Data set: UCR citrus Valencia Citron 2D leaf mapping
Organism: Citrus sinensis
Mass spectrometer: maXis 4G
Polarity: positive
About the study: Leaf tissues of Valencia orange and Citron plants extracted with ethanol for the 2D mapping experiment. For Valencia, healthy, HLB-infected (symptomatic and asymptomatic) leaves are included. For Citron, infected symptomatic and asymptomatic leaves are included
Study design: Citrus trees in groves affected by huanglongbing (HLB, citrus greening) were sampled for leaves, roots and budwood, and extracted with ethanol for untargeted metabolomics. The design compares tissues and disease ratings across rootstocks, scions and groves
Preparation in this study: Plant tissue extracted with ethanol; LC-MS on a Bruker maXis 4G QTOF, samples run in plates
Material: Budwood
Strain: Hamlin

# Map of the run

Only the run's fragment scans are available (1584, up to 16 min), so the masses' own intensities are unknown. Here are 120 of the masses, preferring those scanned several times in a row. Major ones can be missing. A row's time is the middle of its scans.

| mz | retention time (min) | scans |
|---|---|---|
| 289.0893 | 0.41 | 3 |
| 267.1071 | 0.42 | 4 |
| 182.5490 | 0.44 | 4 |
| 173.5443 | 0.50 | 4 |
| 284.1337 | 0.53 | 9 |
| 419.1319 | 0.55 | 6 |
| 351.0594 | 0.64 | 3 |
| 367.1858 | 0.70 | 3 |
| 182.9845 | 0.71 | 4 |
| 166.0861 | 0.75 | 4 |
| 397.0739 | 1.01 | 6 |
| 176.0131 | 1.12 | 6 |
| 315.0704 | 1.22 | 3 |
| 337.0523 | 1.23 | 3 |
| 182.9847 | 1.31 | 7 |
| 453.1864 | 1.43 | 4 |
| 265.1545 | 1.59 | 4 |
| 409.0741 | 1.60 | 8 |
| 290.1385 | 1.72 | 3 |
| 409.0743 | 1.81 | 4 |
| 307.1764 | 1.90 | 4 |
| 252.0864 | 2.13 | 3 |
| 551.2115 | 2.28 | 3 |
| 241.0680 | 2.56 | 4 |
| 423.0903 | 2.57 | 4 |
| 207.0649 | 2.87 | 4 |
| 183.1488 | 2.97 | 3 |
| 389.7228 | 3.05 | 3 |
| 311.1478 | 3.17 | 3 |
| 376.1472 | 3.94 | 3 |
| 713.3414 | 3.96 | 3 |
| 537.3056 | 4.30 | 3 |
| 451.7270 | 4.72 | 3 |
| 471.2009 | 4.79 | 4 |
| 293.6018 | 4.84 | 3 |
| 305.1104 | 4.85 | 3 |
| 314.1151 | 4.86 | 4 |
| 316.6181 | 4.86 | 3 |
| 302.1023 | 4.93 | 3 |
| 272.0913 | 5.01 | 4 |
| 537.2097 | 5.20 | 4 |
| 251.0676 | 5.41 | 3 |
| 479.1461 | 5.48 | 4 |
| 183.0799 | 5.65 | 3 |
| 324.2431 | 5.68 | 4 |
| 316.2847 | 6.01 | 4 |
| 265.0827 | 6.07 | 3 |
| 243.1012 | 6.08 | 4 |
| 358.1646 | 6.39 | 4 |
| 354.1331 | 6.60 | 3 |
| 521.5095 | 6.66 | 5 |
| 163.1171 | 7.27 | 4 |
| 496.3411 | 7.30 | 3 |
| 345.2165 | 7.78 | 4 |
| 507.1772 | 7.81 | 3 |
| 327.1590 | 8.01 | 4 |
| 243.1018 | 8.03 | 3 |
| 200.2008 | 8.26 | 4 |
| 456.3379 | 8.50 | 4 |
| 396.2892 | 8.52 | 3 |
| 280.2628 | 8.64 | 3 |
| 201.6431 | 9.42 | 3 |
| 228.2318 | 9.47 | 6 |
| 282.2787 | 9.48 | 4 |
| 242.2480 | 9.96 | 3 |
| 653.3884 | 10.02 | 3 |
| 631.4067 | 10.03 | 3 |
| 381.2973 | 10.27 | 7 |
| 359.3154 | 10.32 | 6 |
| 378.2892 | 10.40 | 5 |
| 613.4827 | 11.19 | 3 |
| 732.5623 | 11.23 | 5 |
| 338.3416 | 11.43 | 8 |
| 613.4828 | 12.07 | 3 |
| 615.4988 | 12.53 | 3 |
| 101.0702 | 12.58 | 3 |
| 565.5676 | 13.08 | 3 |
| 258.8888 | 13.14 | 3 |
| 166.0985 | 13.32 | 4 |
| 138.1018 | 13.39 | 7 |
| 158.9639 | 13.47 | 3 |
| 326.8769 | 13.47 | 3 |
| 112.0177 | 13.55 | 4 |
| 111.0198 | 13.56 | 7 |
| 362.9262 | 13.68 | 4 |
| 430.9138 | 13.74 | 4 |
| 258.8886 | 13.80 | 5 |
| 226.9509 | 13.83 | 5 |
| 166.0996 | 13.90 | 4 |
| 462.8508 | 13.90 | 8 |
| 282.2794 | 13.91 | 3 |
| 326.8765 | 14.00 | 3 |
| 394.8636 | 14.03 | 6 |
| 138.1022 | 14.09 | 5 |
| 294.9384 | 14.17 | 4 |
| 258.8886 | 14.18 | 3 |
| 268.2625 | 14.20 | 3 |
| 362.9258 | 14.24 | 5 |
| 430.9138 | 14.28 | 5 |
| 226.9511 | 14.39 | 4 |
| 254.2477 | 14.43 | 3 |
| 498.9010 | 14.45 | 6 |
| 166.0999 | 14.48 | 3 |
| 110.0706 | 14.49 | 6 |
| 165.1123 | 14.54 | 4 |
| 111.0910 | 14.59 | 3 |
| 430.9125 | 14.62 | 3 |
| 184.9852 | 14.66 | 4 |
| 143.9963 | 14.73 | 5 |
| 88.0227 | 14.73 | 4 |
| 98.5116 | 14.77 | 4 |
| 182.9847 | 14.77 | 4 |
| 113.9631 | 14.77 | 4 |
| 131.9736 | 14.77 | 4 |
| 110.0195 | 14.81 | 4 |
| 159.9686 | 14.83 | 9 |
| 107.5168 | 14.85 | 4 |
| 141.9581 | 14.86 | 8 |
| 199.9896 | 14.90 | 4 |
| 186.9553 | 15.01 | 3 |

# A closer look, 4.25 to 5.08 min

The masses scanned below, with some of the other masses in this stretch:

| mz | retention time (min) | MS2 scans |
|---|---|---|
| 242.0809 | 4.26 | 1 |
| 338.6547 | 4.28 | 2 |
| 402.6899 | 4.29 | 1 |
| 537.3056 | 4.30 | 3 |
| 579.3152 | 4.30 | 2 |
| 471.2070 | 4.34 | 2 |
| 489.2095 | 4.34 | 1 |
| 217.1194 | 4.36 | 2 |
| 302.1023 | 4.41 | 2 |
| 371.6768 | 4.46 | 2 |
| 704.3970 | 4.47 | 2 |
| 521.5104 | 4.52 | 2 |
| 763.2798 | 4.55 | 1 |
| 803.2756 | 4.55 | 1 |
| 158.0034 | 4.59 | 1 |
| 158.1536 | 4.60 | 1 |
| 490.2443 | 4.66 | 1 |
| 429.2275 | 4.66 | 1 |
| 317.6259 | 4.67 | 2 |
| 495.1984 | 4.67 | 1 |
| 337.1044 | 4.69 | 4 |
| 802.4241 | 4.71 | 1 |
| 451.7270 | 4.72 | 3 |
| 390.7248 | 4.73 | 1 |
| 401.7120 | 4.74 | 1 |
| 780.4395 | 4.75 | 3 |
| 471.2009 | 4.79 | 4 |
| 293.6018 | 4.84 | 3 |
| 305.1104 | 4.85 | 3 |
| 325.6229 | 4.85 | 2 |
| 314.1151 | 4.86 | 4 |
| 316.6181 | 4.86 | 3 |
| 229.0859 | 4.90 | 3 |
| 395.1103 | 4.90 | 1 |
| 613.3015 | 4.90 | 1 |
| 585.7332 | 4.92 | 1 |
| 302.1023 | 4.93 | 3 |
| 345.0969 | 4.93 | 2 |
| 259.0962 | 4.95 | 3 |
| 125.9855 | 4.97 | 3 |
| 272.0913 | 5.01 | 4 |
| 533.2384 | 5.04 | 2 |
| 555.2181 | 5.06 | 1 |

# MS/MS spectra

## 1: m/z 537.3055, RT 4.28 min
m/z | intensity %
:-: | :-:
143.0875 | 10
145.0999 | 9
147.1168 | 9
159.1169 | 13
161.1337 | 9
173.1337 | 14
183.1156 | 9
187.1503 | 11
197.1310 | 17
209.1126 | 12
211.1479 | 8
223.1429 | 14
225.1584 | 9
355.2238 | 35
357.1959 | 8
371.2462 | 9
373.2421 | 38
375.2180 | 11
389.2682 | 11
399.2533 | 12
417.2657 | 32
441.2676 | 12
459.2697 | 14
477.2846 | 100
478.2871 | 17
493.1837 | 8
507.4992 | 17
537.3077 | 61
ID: Mass differences fit C2H4O2 to 477.2846. Ion C29H45O9+, likely [M+H]+ of C29H44O9; structure open. (p = 0.89)

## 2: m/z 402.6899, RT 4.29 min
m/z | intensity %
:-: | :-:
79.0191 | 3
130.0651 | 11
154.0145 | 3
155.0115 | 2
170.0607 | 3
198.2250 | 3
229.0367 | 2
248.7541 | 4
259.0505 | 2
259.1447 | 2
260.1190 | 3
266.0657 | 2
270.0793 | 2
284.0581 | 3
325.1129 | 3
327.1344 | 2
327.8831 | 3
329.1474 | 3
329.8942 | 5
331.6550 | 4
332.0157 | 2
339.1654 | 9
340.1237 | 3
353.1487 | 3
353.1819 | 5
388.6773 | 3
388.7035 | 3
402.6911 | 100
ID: Low-mass fragments fit 130.0651 C9H8N+. Possible markers: 130.0651 (indole methylene).

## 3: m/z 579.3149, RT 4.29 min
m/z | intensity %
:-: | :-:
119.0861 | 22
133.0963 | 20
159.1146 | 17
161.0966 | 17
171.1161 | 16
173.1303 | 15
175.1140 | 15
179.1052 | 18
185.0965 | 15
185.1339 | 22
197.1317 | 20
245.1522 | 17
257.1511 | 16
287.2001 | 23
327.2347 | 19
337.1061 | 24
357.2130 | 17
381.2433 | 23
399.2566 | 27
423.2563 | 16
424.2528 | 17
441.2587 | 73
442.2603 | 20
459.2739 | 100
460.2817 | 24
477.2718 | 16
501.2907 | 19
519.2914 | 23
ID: Mass differences fit C2H4O2 to 519.2914. Best ion formula, uncertain: C31H47O10+. (p = 0.83)

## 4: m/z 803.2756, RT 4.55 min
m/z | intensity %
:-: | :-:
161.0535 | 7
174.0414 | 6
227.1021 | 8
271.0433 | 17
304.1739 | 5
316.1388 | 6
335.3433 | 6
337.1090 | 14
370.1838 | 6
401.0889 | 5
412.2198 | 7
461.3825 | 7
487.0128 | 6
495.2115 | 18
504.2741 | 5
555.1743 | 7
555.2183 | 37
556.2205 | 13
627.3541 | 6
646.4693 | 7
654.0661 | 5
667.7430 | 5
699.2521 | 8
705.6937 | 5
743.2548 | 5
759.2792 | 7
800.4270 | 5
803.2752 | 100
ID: Mass differences fit CO2 to 759.2792, C2H4O2 to 743.2548. Best ion formula, uncertain: C37H48NaO18+. This scan alone may not settle the call. (p = 0.79)

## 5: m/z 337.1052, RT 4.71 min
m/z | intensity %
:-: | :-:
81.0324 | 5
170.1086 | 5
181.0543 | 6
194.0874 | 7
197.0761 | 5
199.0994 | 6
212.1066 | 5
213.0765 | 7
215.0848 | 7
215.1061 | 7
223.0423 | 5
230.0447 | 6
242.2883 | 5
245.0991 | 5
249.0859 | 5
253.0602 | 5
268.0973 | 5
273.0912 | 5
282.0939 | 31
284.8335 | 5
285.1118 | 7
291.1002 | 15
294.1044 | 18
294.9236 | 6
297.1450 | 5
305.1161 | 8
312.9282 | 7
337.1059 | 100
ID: Mass differences fit CH2O2 to 291.1002. Best ion formula, uncertain: C18H18NaO5+. This ion alone may not settle the call.

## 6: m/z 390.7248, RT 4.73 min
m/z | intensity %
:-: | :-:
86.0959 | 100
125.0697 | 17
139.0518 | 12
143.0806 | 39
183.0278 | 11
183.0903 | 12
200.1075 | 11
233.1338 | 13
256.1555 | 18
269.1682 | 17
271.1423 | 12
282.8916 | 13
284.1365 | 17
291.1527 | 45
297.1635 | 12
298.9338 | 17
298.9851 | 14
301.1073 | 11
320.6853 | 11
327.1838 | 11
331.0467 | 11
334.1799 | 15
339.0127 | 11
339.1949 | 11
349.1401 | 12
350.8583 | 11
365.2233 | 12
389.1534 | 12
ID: Low-mass fragments fit 86.0959 C5H12N+. Possible markers: 86.0959 (leucine or isoleucine immonium).

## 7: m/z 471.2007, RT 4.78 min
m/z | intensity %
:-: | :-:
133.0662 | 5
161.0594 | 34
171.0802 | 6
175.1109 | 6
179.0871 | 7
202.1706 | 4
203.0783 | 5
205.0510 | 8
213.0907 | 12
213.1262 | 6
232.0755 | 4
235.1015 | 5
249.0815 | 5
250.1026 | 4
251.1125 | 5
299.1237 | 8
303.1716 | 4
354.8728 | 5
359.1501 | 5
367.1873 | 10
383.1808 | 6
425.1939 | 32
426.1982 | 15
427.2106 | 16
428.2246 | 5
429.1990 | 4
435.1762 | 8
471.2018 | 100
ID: Mass differences fit 2 H2O to 435.1762, CO2 to 427.2106, CH2O2 to 425.1939. Fragment formulas: 425.1939 C25H29O6+, 161.0594 C10H9O2+. [M+H]+ of C26H30O8, probably Limonin, CC1(C)OC2CC(=O)OCC23C1CC(=O)C1(C)C3CCC2(C)C(c3ccoc3)OC(=O)C3OC321. (p = 0.77).
Chance of each structure for C26H30O8 [M+H]+: Limonin, CC1(C)OC2CC(=O)OCC23C1CC(=O)C1(C)C3CCC2(C)C(c3ccoc3)OC(=O)C3OC321: 0.77 | CC1(C)OC2CC(=O)OCC23C1C(=O)CC1(C)C3CCC2(C)C(c3ccoc3)OC(=O)C3OC321: 0.04 | CC1(C)OC2CC(=O)OCC23C1CC(=O)C1(C)C3CCC2(C)C(c3ccco3)OC(=O)C3OC321: 0.04 | CC1(C)OC2CCC(=O)OC23C1CC(=O)C1(C)C3CCC2(C)C(c3ccoc3)OC(=O)C3OC321: 0.04 | CC1(O)CC2CC(=O)OCC23C1CC(=O)C1(C)C3CCC2(C)C(c3ccoc3)OC(=O)C3OC321: 0.04 | other: 0.07

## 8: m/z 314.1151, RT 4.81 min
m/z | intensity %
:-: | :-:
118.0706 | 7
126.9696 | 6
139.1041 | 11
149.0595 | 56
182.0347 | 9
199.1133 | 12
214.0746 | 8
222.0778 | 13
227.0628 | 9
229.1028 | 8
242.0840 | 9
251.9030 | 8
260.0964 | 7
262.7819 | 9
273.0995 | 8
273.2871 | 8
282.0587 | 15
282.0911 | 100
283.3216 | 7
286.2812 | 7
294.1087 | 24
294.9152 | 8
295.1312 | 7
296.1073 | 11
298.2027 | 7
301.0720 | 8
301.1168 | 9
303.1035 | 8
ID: Best ion formula, uncertain: C15H21ClNO4+. (p = 0.58)

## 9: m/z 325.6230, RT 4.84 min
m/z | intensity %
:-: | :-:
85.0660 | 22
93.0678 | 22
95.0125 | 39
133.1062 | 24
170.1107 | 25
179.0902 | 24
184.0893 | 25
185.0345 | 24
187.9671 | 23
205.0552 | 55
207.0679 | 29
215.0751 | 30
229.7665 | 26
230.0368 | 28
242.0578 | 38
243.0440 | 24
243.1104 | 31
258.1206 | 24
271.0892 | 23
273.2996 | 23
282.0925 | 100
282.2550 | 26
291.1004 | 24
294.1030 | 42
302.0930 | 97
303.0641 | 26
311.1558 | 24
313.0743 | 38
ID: Low-mass fragments fit 95.0125 C5H3O2+, 85.0660 C5H9O+.

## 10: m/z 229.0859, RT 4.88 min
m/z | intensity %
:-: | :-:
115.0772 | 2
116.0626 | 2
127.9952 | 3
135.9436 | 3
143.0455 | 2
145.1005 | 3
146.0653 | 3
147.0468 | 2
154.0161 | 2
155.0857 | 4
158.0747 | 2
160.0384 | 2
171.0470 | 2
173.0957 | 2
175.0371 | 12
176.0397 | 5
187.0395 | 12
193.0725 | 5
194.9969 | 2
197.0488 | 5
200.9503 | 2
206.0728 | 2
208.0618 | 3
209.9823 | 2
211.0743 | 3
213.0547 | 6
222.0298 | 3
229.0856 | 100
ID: Mass differences fit H2O to 211.0743, C3H6 to 187.0395, C2H2O3 to 155.0857. Peaks explained: 213.0547 C13H9O3+, 187.0395 C11H7O3+, 175.0371 C10H7O3+, 155.0857 C12H11+. The ion is C14H13O3+.

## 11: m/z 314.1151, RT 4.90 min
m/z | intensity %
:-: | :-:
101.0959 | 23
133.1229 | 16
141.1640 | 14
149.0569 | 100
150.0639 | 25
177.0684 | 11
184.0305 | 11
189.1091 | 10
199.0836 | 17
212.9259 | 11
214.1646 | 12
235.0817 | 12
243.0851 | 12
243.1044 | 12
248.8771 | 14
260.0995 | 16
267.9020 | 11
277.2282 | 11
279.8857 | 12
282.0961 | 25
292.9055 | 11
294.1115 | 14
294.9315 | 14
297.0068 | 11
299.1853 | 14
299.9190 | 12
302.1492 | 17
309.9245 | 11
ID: Low-mass fragments fit 133.1229 C7H17O2+.

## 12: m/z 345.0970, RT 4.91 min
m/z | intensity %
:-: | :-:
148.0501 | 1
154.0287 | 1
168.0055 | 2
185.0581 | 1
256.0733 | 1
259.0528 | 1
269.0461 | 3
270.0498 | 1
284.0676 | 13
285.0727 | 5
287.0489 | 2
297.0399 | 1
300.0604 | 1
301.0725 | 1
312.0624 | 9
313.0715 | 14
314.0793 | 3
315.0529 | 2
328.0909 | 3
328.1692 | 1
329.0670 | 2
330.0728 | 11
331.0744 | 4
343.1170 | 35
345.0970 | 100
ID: Mass differences fit CH4O to 313.0715. The ion is C18H17O7+. (p = 1.00) Likely class: Flavonoids.

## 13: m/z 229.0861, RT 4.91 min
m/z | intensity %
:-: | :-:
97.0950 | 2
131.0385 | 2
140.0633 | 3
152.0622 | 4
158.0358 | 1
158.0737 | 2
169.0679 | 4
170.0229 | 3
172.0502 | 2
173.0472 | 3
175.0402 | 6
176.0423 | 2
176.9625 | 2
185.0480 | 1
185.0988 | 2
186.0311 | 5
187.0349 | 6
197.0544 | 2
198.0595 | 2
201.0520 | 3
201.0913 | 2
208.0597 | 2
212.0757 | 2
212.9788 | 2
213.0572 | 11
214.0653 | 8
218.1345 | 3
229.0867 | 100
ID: Mass differences fit CO to 201.0913. Peaks explained: 201.0913 C13H13O2+, 175.0402 C10H7O3+. Best ion formula, uncertain: C14H13O3+.

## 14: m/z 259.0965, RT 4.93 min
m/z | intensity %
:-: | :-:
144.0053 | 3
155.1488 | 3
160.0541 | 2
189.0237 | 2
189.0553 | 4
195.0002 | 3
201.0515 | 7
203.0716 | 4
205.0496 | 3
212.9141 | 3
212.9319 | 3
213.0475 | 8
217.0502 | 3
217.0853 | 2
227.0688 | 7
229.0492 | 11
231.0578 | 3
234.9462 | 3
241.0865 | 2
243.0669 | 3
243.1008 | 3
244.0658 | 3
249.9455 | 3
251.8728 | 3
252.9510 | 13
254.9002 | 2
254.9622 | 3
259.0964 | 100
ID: Mass differences fit H2O to 241.0865, CH4O to 227.0688, C2H2O to 217.0853, C3H6 to 217.0502. Best ion formula, uncertain: C15H15O4+.

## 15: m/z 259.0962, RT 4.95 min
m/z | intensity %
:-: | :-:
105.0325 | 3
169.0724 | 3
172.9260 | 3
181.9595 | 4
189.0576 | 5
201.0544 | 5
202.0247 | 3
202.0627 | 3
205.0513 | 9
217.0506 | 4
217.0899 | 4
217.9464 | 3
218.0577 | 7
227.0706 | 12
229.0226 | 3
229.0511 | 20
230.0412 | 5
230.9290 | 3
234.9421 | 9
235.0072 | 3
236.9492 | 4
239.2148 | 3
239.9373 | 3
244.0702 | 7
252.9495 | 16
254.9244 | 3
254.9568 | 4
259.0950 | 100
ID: Mass differences fit CH4O to 227.0706. Assigned product ions: 229.0511 C13H9O4+, 227.0706 C14H11O3+. The ion is C15H15O4+.

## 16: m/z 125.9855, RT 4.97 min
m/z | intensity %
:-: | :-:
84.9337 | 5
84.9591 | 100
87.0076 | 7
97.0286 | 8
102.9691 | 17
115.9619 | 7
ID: Probably not a sample metabolite as such: calcium adduct ion, CaC3H4NO2+. (p = 0.65)

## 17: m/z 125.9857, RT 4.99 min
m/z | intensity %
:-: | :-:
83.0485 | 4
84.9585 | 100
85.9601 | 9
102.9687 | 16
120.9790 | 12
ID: Probably not a sample metabolite as such: calcium adduct ion, CaC3H4NO2+. (p = 0.89)

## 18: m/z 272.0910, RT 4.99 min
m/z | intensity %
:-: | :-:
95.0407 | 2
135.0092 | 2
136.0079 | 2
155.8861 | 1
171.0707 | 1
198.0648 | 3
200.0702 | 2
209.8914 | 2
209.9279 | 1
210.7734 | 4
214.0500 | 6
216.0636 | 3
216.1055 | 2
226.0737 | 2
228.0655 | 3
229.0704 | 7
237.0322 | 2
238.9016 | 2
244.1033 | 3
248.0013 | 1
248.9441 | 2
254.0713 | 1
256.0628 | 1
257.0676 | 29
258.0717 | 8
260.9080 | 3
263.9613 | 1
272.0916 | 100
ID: Ion C15H14NO4+, likely [M+H]+ of C15H13NO4; structure open. This scan alone may not settle the call. (p = 0.74)

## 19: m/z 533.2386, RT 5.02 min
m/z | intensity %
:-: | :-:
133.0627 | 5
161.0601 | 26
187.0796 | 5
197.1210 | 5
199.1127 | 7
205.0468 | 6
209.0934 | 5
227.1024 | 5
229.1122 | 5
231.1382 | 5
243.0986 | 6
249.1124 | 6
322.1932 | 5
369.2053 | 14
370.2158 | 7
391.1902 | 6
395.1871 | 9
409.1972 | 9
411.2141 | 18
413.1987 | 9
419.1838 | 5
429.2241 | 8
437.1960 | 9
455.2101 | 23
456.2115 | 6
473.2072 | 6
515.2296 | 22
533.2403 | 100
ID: Mass differences fit H2O to 515.2296. Best ion formula, uncertain: C28H37O10+. (p = 0.60).
Chance of each structure for C28H36O10 [M+H]+: Nomilinic acid, CC(=O)OC(CC(=O)O)C1(C)C(C(C)(C)O)CC(=O)C2(C)C1CCC1(C)C(c3ccoc3)OC(=O)C3OC312: 0.38 | CC(=O)OC(C)(C)C1C(=O)CC2(C)C(CCC3(C)C(c4ccoc4)OC(=O)C4OC432)C1(C)C(O)CC(=O)O: 0.03 | other: 0.59

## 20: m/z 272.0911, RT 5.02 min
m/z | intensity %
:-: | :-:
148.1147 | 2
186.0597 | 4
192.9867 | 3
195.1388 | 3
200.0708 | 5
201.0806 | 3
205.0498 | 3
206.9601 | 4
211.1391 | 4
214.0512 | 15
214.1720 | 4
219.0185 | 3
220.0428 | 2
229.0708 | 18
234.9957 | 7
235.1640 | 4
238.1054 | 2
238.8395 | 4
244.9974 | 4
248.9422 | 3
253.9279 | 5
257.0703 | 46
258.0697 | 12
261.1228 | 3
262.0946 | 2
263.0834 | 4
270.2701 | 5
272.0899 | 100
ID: The ion is C15H14NO4+. This scan alone may not settle the call.

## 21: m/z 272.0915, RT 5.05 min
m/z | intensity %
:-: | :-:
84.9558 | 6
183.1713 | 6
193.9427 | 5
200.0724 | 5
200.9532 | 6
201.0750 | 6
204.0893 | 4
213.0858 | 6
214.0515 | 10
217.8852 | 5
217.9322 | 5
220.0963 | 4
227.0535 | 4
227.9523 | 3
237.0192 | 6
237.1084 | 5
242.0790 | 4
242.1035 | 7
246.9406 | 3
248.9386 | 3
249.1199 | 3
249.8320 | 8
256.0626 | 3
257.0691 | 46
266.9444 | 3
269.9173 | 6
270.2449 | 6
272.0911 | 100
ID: The ion is C15H14NO4+. This scan alone may not settle the call.

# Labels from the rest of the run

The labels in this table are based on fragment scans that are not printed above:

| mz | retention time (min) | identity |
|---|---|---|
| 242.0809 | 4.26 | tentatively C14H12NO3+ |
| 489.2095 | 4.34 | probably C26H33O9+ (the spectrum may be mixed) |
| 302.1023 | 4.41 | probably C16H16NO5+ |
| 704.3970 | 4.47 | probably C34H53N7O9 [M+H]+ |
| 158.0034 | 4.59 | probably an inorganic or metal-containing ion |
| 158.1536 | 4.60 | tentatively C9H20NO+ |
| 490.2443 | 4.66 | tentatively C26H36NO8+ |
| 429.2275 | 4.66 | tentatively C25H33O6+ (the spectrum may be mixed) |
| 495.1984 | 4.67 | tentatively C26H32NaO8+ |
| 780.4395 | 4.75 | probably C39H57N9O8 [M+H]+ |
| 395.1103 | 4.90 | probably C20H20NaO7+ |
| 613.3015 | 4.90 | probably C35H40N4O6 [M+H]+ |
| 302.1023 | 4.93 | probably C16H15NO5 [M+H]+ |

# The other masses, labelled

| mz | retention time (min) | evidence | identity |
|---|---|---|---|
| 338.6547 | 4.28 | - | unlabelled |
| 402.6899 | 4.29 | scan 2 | unlabelled |
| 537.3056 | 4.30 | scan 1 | probably C29H44O9 [M+H]+ |
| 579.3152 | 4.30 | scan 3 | tentatively C31H47O10+ |
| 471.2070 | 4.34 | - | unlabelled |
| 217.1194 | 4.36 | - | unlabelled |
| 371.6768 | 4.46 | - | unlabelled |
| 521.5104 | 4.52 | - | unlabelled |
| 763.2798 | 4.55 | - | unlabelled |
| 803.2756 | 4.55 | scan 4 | tentatively C37H48NaO18+ |
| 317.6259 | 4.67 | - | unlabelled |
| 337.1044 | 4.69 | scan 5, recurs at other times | tentatively C18H18NaO5+ (perhaps background, or a peak's tail) |
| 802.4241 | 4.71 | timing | probably [M+Na]+ of the molecule that gives 780.4395 (C39H57N9O8) |
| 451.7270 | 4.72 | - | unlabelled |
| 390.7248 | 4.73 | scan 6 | unlabelled |
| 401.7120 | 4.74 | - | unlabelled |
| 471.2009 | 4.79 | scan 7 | likely Limonin, C26H30O8 [M+H]+ |
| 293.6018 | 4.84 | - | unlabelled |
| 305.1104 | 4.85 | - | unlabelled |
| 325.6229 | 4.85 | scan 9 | unlabelled |
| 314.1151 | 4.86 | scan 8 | tentatively C15H21ClNO4+ |
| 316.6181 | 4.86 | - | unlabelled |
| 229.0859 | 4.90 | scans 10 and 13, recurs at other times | probably C14H13O3+ (perhaps background, or a peak's tail) |
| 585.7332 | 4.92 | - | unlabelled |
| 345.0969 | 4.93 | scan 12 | C18H17O7+ |
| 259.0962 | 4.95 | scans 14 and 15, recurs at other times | tentatively C15H15O4+ (perhaps background, or a peak's tail) |
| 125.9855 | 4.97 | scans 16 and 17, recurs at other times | probably a calcium adduct ion (perhaps background, or a peak's tail) |
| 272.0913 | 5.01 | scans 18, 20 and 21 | probably C15H13NO4 [M+H]+ |
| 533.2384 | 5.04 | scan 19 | tentatively C28H37O10+ |
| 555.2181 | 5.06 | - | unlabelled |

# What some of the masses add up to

- At 4.75 min, 2 masses probably come from one molecule, C39H57N9O8: 780.4395 [M+H]+ and 802.4241 [M+Na]+.